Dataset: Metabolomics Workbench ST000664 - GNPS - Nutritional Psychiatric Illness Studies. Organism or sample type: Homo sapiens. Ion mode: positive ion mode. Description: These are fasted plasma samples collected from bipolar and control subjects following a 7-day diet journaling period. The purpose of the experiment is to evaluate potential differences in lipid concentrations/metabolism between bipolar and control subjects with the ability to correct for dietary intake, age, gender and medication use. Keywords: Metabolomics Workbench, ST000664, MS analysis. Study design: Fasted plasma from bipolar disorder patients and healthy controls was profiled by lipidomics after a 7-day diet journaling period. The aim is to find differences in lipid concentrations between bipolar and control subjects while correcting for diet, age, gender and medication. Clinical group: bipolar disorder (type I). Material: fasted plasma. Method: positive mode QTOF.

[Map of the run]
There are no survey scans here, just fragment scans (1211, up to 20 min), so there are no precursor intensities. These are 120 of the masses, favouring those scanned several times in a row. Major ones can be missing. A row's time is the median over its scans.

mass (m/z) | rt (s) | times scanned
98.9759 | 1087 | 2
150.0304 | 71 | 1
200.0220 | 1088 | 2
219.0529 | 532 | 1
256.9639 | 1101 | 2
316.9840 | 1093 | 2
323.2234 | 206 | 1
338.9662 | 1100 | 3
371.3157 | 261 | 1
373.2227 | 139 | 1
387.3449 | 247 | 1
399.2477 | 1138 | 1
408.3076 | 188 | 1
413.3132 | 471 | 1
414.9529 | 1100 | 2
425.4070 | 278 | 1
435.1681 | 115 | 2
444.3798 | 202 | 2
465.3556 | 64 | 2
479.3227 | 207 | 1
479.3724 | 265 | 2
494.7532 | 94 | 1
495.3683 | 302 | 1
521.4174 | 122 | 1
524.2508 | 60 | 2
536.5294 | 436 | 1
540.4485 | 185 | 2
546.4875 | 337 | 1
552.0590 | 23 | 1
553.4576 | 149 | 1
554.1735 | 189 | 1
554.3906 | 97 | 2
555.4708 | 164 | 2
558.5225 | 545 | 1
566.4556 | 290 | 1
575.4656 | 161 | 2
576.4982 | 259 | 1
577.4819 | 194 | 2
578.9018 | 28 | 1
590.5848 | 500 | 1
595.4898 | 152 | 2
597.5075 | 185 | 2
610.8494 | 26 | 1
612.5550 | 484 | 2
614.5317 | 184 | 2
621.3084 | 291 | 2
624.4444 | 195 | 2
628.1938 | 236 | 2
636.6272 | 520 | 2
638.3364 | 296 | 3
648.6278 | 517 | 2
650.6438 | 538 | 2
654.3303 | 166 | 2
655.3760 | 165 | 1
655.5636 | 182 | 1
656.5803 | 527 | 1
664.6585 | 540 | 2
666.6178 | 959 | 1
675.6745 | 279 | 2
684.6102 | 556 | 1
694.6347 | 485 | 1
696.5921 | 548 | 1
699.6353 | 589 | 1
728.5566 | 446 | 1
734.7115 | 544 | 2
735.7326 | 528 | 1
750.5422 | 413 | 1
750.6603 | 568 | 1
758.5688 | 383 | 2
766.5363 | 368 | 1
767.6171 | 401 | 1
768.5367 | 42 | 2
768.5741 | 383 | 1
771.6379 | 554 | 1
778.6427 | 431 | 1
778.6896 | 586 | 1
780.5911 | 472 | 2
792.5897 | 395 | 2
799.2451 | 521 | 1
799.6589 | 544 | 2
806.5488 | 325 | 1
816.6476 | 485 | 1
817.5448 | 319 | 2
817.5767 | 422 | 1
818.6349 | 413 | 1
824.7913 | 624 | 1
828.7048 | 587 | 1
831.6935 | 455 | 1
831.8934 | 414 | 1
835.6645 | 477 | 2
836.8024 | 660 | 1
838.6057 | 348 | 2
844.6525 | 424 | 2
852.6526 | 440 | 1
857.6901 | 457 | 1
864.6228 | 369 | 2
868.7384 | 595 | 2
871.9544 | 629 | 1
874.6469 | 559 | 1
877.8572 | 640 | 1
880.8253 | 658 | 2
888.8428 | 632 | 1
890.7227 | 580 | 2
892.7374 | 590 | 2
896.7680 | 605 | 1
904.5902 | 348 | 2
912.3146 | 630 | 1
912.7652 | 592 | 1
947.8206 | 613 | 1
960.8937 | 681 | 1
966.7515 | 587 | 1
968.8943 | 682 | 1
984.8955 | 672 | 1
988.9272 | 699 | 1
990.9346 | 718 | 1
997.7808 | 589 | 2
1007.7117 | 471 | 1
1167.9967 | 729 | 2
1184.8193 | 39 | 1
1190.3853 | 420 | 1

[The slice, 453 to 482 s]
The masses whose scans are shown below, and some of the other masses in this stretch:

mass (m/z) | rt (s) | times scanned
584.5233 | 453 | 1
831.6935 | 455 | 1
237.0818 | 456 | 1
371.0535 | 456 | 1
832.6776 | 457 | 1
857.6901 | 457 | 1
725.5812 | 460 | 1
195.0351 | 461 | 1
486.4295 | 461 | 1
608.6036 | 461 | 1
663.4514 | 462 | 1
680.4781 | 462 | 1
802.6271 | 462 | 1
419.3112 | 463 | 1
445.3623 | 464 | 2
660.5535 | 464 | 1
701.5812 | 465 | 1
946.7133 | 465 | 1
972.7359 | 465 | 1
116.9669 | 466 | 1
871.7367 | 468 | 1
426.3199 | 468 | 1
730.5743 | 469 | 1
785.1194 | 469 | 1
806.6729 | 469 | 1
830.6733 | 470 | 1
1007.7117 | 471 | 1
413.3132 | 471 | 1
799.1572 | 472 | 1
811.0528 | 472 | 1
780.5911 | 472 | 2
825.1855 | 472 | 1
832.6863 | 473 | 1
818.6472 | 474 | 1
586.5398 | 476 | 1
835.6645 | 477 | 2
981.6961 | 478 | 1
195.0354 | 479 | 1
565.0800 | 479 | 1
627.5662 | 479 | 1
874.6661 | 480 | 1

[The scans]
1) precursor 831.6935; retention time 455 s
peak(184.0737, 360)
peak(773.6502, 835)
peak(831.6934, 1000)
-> Best ion formula, uncertain: C47H96N2O7P+. Another ion of the same compound would help confirm this.
Fragment ions: 831.6934: C47H96N2O7P+ (precursor) | 773.6502: C44H90N2O6P+ (loss of C3H6O) | 184.0737: C5H15NO4P+

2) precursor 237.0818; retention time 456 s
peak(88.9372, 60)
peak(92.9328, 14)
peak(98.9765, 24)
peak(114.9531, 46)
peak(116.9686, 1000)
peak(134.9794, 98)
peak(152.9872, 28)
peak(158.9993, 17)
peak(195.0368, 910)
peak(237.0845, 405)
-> Likely inorganic or metal-containing ion.

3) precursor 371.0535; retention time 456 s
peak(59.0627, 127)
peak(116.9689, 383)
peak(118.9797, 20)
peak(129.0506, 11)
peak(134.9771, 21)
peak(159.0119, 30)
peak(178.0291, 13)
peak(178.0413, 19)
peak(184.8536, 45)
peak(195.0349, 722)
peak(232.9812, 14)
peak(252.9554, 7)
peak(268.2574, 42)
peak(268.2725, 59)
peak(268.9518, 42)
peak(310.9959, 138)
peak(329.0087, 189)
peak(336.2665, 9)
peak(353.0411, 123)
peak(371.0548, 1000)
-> Likely metal adduct ion. This scan alone may not settle the call.

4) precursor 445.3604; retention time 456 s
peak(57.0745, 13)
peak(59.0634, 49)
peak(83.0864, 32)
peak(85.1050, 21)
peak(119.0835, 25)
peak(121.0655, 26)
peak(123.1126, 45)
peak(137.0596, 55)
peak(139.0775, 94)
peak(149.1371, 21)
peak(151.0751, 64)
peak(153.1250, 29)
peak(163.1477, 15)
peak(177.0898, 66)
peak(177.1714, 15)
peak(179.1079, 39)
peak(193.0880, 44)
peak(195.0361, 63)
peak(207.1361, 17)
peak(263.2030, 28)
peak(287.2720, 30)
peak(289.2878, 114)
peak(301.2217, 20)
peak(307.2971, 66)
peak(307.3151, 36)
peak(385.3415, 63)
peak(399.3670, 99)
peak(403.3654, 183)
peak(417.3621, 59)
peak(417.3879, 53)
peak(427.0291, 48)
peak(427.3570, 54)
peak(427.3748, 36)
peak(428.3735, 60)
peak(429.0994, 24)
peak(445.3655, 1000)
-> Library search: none. Formula: undetermined. Neutral losses: C2H4O2 to 385.3415. Low-mass fragments fit 121.0655 C8H9O+, 83.0864 C6H11+.

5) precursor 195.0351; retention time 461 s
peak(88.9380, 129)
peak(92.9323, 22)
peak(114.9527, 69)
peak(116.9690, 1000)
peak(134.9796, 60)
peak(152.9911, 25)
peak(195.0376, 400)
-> Likely inorganic or metal-containing ion.

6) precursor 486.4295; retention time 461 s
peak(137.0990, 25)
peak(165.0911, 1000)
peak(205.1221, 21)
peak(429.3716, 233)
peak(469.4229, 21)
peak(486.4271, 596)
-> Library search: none. Ranked ion formulas (unconfirmed): C32H56NO2+ 0.82. Top candidate: [M+H]+ of C32H55NO2. If C32H56NO2+: assigned product ions: 429.3716 C29H49O2+, 165.0911 C10H13O2+.

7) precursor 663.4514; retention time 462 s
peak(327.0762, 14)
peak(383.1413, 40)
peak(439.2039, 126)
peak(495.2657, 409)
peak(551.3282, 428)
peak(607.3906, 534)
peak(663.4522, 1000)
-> Neutral formula C42H63O4P ([M+H]+); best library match Tris(2,4-di-tert-butylphenyl)phosphate, SMILES CC(C)(C)c1ccc(OP(=O)(Oc2ccc(C(C)(C)C)cc2C(C)(C)C)Oc2ccc(C(C)(C)C)cc2C(C)(C)C)c(C(C)(C)C)c1. (Organic acids and derivatives > Organic phosphoric acids and derivatives).
Fragment ions: 663.4522: C42H64O4P+ (precursor) | 607.3906: C38H56O4P+ (loss of C4H8) | 551.3282: C34H48O4P+ | 495.2657: C30H40O4P+ | 439.2039: C26H32O4P+ | 383.1413: C22H24O4P+

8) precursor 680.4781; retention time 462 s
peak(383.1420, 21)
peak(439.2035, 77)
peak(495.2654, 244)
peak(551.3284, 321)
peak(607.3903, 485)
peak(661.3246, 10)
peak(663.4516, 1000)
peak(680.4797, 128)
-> Comes out with scan 7, and the two masses fit one molecule, C42H63O4P, as [M+H]+ there and [M+NH4]+ here. [M+NH4]+ of C42H63O4P; probably Tris(2,4-di-tert-butylphenyl)phosphate, CC(C)(C)c1ccc(OP(=O)(Oc2ccc(C(C)(C)C)cc2C(C)(C)C)Oc2ccc(C(C)(C)C)cc2C(C)(C)C)c(C(C)(C)C)c1 or a near isomer. Class: Organic phosphoric acids and derivatives.
Possible structures for C42H63O4P [M+NH4]+ (probability): Tris(2,4-di-tert-butylphenyl)phosphate, CC(C)(C)c1ccc(OP(=O)(Oc2ccc(C(C)(C)C)cc2C(C)(C)C)Oc2ccc(C(C)(C)C)cc2C(C)(C)C)c(C(C)(C)C)c1, p=0.41 | tris(3,5-ditert-butylphenyl) phosphate, CC(C)(C)c1cc(OP(=O)(Oc2cc(C(C)(C)C)cc(C(C)(C)C)c2)Oc2cc(C(C)(C)C)cc(C(C)(C)C)c2)cc(C(C)(C)C)c1, p=0.04 | not listed, p=0.55
Fragment ions: 680.4797: C42H67NO4P+ (precursor) | 663.4516: C42H64O4P+ (loss of NH3) | 607.3903: C38H56O4P+ (loss of C4H11N) | 551.3284: C34H48O4P+ | 495.2654: C30H40O4P+ | 439.2035: C26H32O4P+

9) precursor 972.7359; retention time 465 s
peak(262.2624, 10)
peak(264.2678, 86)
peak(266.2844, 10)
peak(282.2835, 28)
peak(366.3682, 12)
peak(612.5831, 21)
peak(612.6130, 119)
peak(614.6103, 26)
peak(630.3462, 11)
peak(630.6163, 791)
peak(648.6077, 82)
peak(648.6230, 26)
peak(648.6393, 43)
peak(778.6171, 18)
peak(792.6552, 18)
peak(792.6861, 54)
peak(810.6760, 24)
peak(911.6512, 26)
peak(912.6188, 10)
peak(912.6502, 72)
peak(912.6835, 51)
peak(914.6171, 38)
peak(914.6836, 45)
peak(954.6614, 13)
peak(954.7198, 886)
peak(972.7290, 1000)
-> Tentatively the lipid Hex2Cer 42:2;O2 (C54H101NO13, [M+H]+).
Fragment ions: 972.7290: C54H102NO13+ (precursor) | 954.7198: C54H100NO12+ (loss of H2O) | 912.6835: C51H94NO12+ (loss of C3H8O) | 792.6861: C52H90NO4+ | 630.6163: C42H80NO2+ | 612.6130: C42H78NO+ | 264.2678: C18H34N+

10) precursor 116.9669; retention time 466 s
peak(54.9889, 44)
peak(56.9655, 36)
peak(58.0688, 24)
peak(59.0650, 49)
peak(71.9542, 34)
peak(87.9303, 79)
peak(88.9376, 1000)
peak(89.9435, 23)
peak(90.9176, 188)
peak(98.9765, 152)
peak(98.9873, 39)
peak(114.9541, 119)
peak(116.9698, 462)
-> Likely inorganic or metal-containing ion.

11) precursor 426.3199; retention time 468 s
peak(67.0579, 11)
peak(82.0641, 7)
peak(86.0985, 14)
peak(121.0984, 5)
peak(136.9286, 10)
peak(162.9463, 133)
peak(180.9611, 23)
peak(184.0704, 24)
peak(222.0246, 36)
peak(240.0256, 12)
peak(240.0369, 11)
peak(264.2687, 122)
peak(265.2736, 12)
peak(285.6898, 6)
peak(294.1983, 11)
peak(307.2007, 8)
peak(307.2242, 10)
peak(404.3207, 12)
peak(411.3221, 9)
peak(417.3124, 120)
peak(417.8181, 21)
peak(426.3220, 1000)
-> Best ion formula, uncertain: C24H44NO5+. This spectrum alone may not be enough to confirm it.

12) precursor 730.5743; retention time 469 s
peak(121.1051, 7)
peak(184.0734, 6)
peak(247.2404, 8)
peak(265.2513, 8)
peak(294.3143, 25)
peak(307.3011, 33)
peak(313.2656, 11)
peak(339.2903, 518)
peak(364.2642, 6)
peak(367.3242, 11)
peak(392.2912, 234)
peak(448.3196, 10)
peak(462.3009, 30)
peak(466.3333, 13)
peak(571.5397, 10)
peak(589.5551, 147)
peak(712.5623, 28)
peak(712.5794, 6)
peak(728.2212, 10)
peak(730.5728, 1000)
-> Tentatively the lipid PE O-36:2 (C41H80NO7P, [M+H]+).
Fragment ions: 730.5728: C41H81NO7P+ (precursor) | 712.5623: C41H79NO6P+ (loss of H2O) | 589.5551: C39H73O3+ | 462.3009: C23H45NO6P+ | 392.2912: C20H43NO4P+ | 339.2903: C21H39O3+ | 307.3011: C21H39O+ | 294.3143: C20H40N+

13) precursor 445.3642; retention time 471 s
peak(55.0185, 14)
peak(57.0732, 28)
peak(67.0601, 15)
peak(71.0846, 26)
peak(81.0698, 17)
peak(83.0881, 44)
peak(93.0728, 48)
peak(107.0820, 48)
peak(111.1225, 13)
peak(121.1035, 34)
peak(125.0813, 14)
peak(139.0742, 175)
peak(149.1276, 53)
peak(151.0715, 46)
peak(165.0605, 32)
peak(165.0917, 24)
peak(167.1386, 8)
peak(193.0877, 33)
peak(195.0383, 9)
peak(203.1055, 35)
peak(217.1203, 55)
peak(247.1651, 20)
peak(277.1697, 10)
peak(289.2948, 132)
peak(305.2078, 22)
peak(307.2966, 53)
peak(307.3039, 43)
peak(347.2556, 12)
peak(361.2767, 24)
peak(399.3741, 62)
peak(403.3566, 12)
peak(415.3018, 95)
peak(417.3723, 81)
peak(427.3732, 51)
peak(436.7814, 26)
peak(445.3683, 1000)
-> Composition C29H49O3+; not identified further. This scan alone may not settle the call.

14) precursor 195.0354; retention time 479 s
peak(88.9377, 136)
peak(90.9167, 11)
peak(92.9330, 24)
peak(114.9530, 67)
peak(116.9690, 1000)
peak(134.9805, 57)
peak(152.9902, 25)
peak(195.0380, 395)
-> Likely inorganic or metal-containing ion.

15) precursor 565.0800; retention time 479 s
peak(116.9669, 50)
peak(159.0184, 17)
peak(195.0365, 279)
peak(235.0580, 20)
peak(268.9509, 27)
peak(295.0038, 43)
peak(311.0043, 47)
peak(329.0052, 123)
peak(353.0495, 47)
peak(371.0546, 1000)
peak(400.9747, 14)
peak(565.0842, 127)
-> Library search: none. Ranked ion formulas (unconfirmed): C27H22N2O8PS+ 0.09.

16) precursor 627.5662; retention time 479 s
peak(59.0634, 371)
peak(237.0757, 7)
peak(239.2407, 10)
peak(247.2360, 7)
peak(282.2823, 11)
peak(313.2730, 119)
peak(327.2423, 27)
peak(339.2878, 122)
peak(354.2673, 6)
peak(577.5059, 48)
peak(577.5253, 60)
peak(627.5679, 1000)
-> Composition C37H75N2O5+; not identified further. Another ion of the same compound would help confirm this.

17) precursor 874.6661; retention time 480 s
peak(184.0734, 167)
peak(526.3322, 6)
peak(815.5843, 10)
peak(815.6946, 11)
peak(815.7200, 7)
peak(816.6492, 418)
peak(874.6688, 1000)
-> Best ion formula, uncertain: C52H93NO7P+.

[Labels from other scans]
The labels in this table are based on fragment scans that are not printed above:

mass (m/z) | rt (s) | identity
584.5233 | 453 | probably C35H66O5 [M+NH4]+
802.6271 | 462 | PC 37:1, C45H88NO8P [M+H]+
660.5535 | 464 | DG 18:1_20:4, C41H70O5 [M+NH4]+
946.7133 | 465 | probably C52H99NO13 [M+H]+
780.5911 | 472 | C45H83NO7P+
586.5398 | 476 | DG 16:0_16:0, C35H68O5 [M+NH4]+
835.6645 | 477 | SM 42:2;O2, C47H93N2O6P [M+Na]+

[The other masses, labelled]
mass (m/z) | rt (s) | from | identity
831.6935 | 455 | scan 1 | tentatively C47H96N2O7P+
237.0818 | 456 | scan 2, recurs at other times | probably an inorganic or metal-containing ion (perhaps background, or a peak's tail)
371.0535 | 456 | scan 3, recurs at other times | probably a metal adduct ion (perhaps background, or a peak's tail)
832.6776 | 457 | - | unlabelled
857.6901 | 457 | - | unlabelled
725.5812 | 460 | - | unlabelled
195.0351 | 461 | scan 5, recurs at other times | probably an inorganic or metal-containing ion (perhaps background, or a peak's tail)
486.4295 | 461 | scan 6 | unlabelled
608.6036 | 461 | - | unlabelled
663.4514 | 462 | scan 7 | putatively Tris(2,4-di-tert-butylphenyl)phosphate, C42H63O4P [M+H]+, usually a lab contaminant
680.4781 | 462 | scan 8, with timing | probably [M+NH4]+ of the molecule that gives 663.4514 (putatively Tris(2,4-di-tert-butylphenyl)phosphate), usually a lab contaminant
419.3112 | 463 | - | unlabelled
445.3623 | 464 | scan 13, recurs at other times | probably C29H49O3+ (perhaps background, or a peak's tail)
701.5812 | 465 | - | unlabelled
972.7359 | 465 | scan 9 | tentatively Hex2Cer 42:2;O2, C54H101NO13 [M+H]+
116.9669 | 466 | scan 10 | probably an inorganic or metal-containing ion
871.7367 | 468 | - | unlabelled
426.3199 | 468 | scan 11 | tentatively C24H44NO5+
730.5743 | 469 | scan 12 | tentatively PE O-36:2, C41H80NO7P [M+H]+
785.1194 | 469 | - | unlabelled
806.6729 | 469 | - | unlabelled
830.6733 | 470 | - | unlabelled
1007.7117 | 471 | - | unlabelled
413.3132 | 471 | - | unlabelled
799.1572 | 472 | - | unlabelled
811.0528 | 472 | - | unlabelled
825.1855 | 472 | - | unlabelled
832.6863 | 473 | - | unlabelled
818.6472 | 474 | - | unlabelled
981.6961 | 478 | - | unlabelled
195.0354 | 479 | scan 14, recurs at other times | probably an inorganic or metal-containing ion (perhaps background, or a peak's tail)
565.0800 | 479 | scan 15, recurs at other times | unlabelled (perhaps background, or a peak's tail)
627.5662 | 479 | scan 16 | probably C37H75N2O5+
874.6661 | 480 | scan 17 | tentatively C52H93NO7P+

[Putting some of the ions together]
- At 462 s, 2 masses probably come from one molecule, putatively Tris(2,4-di-tert-butylphenyl)phosphate (C42H63O4P), usually a lab contaminant: 663.4514 [M+H]+ and 680.4781 [M+NH4]+.